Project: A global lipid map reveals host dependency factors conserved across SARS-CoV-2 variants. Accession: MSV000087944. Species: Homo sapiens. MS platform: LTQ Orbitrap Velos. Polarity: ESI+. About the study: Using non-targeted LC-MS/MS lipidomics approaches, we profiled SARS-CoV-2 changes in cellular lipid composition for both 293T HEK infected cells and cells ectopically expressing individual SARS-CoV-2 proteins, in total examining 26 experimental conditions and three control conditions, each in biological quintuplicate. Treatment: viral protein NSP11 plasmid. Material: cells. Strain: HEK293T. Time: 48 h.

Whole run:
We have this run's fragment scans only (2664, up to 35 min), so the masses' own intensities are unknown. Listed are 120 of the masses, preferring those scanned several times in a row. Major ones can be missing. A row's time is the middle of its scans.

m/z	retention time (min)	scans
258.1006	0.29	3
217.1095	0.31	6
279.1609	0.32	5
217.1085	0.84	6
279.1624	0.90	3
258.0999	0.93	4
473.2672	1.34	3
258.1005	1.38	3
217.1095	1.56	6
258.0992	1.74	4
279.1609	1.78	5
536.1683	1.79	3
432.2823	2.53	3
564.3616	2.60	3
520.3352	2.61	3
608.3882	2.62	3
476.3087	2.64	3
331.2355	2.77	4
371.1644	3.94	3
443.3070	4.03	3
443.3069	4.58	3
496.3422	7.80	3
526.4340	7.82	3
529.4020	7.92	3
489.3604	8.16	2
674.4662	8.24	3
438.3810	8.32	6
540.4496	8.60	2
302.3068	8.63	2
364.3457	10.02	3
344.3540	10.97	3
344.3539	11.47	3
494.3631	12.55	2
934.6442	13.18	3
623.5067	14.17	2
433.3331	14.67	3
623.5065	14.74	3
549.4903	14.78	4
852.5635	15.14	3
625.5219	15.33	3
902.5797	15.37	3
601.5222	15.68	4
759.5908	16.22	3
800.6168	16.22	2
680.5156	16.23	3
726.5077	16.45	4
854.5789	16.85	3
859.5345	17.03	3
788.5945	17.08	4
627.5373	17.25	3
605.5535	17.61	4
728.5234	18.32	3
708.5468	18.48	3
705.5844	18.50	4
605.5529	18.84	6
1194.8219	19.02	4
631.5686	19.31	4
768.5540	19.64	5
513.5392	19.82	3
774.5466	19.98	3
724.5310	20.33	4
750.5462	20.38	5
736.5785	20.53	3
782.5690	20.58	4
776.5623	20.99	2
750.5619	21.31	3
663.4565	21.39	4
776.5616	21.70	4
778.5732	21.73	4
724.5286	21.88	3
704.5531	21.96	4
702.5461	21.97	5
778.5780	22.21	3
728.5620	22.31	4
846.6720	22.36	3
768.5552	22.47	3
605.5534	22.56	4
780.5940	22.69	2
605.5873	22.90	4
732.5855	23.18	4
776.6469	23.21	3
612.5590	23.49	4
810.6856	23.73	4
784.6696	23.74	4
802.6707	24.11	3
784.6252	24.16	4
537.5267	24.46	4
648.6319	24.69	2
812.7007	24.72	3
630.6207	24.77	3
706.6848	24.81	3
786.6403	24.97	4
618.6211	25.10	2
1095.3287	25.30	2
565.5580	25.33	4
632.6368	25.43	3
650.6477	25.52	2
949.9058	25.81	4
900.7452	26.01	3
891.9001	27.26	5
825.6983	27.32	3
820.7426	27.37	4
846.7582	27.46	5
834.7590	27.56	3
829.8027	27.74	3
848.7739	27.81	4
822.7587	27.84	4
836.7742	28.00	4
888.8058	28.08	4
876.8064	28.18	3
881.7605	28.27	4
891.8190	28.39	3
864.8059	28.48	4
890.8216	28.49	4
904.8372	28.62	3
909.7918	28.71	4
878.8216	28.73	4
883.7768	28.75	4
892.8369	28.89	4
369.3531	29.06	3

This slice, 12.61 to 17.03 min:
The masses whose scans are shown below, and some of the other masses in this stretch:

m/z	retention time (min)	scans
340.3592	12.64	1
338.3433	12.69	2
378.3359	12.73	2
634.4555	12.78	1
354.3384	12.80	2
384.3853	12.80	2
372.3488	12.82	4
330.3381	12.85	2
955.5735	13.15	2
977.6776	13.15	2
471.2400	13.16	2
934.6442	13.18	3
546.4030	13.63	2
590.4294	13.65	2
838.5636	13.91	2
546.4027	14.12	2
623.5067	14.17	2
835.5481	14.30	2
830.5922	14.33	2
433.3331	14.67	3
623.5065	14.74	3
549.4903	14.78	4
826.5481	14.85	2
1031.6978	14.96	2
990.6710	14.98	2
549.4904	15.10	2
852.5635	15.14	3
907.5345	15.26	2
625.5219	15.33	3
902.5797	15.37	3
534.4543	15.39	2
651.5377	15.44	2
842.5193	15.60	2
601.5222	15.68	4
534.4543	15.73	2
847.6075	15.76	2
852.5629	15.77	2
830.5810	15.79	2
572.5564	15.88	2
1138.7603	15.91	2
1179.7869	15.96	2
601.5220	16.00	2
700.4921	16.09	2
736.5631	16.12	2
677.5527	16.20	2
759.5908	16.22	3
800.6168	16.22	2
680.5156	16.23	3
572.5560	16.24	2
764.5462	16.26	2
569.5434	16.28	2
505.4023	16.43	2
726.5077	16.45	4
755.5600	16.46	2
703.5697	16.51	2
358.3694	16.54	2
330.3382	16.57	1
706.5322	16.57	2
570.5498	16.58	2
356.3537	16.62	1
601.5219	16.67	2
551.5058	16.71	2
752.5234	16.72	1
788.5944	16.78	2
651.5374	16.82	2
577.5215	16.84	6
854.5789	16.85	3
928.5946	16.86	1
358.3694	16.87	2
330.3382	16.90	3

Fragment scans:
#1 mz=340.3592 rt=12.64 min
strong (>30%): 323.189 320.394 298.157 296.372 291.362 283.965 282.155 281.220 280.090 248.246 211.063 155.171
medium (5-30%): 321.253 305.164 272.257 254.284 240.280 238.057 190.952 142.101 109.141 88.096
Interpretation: Best ion formula, uncertain: C22H46NO+. A better scan would help confirm this. Much of the strong signal is not assigned to this ion.

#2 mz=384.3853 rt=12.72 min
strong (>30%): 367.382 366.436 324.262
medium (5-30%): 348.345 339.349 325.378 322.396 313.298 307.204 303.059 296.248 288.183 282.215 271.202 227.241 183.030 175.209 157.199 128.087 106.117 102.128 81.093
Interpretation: Composition C24H50NO2+; not identified further. Much of the strong signal is not assigned to this ion.

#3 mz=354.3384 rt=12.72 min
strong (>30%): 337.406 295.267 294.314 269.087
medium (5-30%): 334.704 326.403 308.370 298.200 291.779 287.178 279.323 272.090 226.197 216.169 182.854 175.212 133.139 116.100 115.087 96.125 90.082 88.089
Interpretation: Best ion formula, uncertain: C22H44NO2+. Much of the strong signal is not assigned to this ion.

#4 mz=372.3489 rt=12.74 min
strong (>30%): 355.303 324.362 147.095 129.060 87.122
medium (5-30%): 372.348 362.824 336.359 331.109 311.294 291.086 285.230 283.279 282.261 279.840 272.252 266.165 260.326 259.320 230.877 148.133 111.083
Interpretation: Best ion formula, uncertain: C22H46NO3+. Much of the strong signal is not assigned to this ion.

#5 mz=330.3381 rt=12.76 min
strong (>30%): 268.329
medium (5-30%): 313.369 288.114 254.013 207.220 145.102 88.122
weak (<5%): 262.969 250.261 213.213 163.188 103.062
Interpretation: Composition C20H44NO2+; not identified further. Much of the strong signal is not assigned to this ion.

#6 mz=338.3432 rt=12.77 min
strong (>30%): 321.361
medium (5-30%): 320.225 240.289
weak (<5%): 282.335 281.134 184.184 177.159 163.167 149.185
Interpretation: Best ion formula, uncertain: C22H44NO+. A better scan would help confirm this. Much of the strong signal is not assigned to this ion.

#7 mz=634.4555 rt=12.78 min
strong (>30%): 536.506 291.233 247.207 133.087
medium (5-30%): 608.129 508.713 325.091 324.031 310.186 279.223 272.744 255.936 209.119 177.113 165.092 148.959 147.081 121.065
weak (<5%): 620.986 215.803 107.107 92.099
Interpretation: Likely Nonoxynol-9, CCCCCCCCCc1ccc(OCCOCCOCCOCCOCCOCCOCCOCCOCCO)cc1 (C33H60O10, [M+NH4]+). Estimated probability 0.71.
Peak formulas, by exact mass: m/z 121.065 C8H9O+; m/z 133.087 C6H13O3+; m/z 147.081 C10H11O+; m/z 165.092 C10H13O2+; m/z 177.113 C8H17O4+; m/z 209.119 C12H17O3+; m/z 247.207 C17H27O+; m/z 291.233 C19H31O2+
Ranked candidates for C33H60O10 [M+NH4]+: Nonoxynol-9, CCCCCCCCCc1ccc(OCCOCCOCCOCCOCCOCCOCCOCCOCCO)cc1, p=0.71; CCC(C)CCC(CC)c1ccc(OCCOCCOCCOCCOCCOCCOCCOCCOCCO)cc1, p=0.08; CCC(C)CC(C)(CC)c1ccc(OCCOCCOCCOCCOCCOCCOCCOCCOCCO)cc1, p=0.05; CCCCCCC(C)(C)c1ccc(OCCOCCOCCOCCOCCOCCOCCOCCOCCO)cc1, p=0.04; other, p=0.12

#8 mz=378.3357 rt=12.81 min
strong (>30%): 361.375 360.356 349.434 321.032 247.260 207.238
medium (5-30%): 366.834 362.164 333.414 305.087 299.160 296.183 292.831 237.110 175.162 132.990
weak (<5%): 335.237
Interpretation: Composition C22H45NNaO2+; not identified further. This ion alone may not settle the call. Much of the strong signal is not assigned to this ion.

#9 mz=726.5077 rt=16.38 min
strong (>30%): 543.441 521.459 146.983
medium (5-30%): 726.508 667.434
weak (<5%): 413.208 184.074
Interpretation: Likely formula C38H74NO8P ([M+Na]+, ion C38H74NNaO8P+). Estimated probability 0.87. Likely class: Glycerophospholipids.
Peak formulas, by exact mass: m/z 146.983 C2H5NaO4P+; m/z 521.459 C33H61O4+; m/z 543.441 C33H60NaO4+ (loss of C5H14NO4P); m/z 667.434 C35H65NaO8P+ (loss of C3H9N); m/z 726.508 C38H74NNaO8P+ (precursor)

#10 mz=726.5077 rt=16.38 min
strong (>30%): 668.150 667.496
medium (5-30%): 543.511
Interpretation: Likely formula C38H74NO8P ([M+Na]+, ion C38H74NNaO8P+). A better scan would help confirm this. Estimated probability 0.81.

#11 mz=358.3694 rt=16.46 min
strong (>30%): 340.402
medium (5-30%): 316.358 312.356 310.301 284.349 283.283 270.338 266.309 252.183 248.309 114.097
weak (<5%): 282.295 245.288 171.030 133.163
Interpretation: Composition C22H48NO2+; not identified further.

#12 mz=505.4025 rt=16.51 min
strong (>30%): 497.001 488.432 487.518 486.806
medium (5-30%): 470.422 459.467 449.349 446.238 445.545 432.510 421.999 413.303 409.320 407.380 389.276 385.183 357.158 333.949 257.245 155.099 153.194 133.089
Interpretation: Best ion formula, uncertain: C30H53N2O4+. A better scan would help confirm this. Much of the strong signal is not assigned to this ion.

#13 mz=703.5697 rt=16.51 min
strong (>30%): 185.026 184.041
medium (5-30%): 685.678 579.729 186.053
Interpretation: Best ion formula, uncertain: C47H75O4+. A better scan would help confirm this. Much of the strong signal is not assigned to this ion.

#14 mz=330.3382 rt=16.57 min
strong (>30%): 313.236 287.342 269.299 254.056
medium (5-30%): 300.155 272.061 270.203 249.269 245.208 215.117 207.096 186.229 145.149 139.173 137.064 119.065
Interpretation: Best ion formula, uncertain: C20H44NO2+. Much of the strong signal is not assigned to this ion.

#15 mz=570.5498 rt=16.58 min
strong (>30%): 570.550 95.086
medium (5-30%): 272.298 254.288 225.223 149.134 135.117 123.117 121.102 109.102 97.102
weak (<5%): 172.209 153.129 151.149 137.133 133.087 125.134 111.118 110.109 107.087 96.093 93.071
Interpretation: Best ion formula, uncertain: C35H72NO4+. A better scan would help confirm this. Estimated probability 0.76.
Peak formulas, by exact mass: m/z 93.071 C7H9+; m/z 95.086 C7H11+; m/z 97.102 C7H13+; m/z 107.087 C8H11+; m/z 109.102 C8H13+; m/z 111.118 C8H15+; m/z 121.102 C9H13+; m/z 123.117 C9H15+; m/z 125.134 C9H17+; m/z 135.117 C10H15+; m/z 137.133 C10H17+; m/z 149.134 C11H17+; m/z 151.149 C11H19+; m/z 225.223 C15H29O+; m/z 570.550 C35H72NO4+ (precursor)

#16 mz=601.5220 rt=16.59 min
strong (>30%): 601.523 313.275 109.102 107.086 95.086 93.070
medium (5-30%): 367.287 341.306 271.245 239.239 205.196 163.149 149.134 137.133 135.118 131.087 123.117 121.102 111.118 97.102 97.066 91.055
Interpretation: Best ion formula, uncertain: C39H69O4+.
Peak formulas, by exact mass: m/z 91.055 C7H7+; m/z 93.070 C7H9+; m/z 95.086 C7H11+; m/z 97.066 C6H9O+; m/z 97.102 C7H13+; m/z 107.086 C8H11+; m/z 109.102 C8H13+; m/z 111.118 C8H15+; m/z 121.102 C9H13+; m/z 123.117 C9H15+; m/z 131.087 C10H11+; m/z 135.118 C10H15+; m/z 137.133 C10H17+; m/z 149.134 C11H17+; m/z 163.149 C12H19+; m/z 205.196 C15H25+; m/z 239.239 C16H31O+; m/z 313.275 C19H37O3+; m/z 341.306 C21H41O3+; m/z 367.287 C22H39O4+; m/z 601.523 C39H69O4+ (precursor)

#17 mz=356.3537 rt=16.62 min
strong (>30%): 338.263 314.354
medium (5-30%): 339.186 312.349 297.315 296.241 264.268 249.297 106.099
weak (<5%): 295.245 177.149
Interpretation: Composition C22H46NO2+; not identified further. Much of the strong signal is not assigned to this ion.

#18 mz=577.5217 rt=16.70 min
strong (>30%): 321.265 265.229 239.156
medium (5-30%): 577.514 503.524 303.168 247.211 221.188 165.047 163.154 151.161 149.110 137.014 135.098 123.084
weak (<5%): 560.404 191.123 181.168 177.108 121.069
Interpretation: Composition C37H69O4+; not identified further. A better scan would help confirm this. Much of the strong signal is not assigned to this ion.

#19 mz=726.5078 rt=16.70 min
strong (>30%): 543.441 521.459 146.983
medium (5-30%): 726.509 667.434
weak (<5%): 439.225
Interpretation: Likely formula C38H74NO8P ([M+Na]+, ion C38H74NNaO8P+). Estimated probability 0.87. Likely class: Glycerophospholipids.
Peak formulas, by exact mass: m/z 146.983 C2H5NaO4P+; m/z 521.459 C33H61O4+; m/z 543.441 C33H60NaO4+ (loss of C5H14NO4P); m/z 667.434 C35H65NaO8P+ (loss of C3H9N); m/z 726.509 C38H74NNaO8P+ (precursor)

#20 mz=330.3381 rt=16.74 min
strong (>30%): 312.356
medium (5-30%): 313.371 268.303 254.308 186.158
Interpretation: Best ion formula, uncertain: C20H44NO2+. Much of the strong signal is not assigned to this ion.

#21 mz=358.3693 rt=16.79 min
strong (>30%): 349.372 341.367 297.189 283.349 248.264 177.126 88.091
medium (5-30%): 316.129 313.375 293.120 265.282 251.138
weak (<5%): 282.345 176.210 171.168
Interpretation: Composition C22H48NO2+; not identified further.

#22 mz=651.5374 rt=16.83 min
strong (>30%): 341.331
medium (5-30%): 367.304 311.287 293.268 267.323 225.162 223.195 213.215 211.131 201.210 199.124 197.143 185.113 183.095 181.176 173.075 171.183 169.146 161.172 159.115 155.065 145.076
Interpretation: Composition C43H71O4+; not identified further. A better scan would help confirm this. Much of the strong signal is not assigned to this ion.

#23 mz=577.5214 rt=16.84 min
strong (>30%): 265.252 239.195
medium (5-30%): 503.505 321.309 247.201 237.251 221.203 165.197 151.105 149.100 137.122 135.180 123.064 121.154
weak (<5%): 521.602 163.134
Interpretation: Best ion formula, uncertain: C37H69O4+.

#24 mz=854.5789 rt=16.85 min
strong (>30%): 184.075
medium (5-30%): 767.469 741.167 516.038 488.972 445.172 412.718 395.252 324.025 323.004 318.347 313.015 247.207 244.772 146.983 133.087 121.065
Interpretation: Best ion formula, uncertain: C43H85NO13P+. Estimated probability 0.77.
Peak formulas, by exact mass: m/z 121.065 C8H9O+; m/z 133.087 C6H13O3+; m/z 184.075 C5H15NO4P+; m/z 247.207 C17H27O+

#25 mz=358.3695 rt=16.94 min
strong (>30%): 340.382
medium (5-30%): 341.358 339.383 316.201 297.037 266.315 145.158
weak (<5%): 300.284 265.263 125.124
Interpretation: Best ion formula, uncertain: C22H48NO2+.

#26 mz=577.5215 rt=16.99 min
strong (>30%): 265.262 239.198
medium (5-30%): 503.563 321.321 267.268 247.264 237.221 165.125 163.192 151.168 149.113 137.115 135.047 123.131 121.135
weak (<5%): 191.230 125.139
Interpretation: Composition C37H69O4+; not identified further. A better scan would help confirm this. Much of the strong signal is not assigned to this ion.

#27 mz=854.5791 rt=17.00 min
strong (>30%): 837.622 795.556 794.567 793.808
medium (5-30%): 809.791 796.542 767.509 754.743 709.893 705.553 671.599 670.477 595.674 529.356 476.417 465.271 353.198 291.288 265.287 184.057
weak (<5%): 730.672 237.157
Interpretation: Best ion formula, uncertain: C43H85NO13P+.

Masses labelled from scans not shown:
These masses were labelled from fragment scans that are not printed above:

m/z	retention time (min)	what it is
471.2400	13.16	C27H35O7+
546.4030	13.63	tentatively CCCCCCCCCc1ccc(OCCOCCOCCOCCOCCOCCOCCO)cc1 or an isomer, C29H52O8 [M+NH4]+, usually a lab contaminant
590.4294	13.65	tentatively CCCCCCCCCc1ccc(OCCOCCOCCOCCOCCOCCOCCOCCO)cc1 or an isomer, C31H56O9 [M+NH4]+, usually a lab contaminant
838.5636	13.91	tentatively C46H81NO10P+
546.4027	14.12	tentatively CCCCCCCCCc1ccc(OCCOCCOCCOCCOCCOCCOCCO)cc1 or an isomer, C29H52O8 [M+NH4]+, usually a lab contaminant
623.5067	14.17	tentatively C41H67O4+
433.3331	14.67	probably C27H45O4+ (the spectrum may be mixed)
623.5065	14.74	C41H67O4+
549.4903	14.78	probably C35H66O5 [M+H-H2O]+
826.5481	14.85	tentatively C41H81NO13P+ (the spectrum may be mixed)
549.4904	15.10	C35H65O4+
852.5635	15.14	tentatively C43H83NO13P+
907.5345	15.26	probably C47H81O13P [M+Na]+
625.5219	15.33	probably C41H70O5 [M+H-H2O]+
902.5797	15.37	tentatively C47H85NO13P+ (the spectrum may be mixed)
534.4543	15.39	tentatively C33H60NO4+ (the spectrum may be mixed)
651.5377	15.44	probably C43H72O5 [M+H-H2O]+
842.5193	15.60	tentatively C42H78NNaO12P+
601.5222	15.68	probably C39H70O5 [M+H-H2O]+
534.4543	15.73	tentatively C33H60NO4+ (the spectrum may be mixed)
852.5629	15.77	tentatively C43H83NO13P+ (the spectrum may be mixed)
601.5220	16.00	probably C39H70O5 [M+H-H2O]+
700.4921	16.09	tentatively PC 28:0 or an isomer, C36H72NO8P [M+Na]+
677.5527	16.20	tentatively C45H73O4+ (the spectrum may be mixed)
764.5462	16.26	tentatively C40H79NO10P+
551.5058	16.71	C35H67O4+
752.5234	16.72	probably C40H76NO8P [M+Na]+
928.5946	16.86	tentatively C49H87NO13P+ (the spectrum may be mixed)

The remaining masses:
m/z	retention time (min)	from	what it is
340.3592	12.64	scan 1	tentatively C22H46NO+ (the spectrum may be mixed)
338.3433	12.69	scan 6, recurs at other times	tentatively C22H44NO+ (the spectrum may be mixed) (perhaps background, or a peak's tail)
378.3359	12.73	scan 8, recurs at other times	probably C22H45NNaO2+ (the spectrum may be mixed) (perhaps background, or a peak's tail)
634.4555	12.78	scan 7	likely Nonoxynol-9, C33H60O10 [M+NH4]+, usually a lab contaminant
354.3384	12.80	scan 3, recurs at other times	tentatively C22H44NO2+ (the spectrum may be mixed) (perhaps background, or a peak's tail)
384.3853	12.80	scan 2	probably C24H50NO2+ (the spectrum may be mixed)
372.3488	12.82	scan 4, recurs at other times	tentatively C22H46NO3+ (the spectrum may be mixed) (perhaps background, or a peak's tail)
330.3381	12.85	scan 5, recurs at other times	probably C20H44NO2+ (the spectrum may be mixed) (perhaps background, or a peak's tail)
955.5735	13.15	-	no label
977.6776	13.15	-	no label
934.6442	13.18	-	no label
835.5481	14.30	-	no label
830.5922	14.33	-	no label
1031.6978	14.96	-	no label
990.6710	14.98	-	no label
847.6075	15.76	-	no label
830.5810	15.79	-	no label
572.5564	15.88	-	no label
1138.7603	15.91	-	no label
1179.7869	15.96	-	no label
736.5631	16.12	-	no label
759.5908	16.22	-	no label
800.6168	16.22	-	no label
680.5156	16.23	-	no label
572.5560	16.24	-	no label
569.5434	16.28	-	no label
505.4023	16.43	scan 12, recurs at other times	tentatively C30H53N2O4+ (the spectrum may be mixed) (perhaps background, or a peak's tail)
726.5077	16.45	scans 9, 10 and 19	probably C38H74NO8P [M+Na]+
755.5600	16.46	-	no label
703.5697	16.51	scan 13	tentatively C47H75O4+ (the spectrum may be mixed)
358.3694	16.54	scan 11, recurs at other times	probably C22H48NO2+ (perhaps background, or a peak's tail)
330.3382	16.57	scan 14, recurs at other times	tentatively C20H44NO2+ (the spectrum may be mixed) (perhaps background, or a peak's tail)
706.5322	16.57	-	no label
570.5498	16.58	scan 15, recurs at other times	tentatively C35H72NO4+ (perhaps background, or a peak's tail)
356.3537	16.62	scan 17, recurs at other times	probably C22H46NO2+ (the spectrum may be mixed) (perhaps background, or a peak's tail)
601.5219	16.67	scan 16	tentatively C39H69O4+
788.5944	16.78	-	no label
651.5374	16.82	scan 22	probably C43H71O4+ (the spectrum may be mixed)
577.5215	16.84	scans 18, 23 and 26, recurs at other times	probably C37H69O4+ (the spectrum may be mixed) (perhaps background, or a peak's tail)
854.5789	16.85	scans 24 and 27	tentatively C43H85NO13P+
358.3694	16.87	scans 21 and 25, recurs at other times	probably C22H48NO2+ (perhaps background, or a peak's tail)
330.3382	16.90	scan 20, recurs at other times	tentatively C20H44NO2+ (the spectrum may be mixed) (perhaps background, or a peak's tail)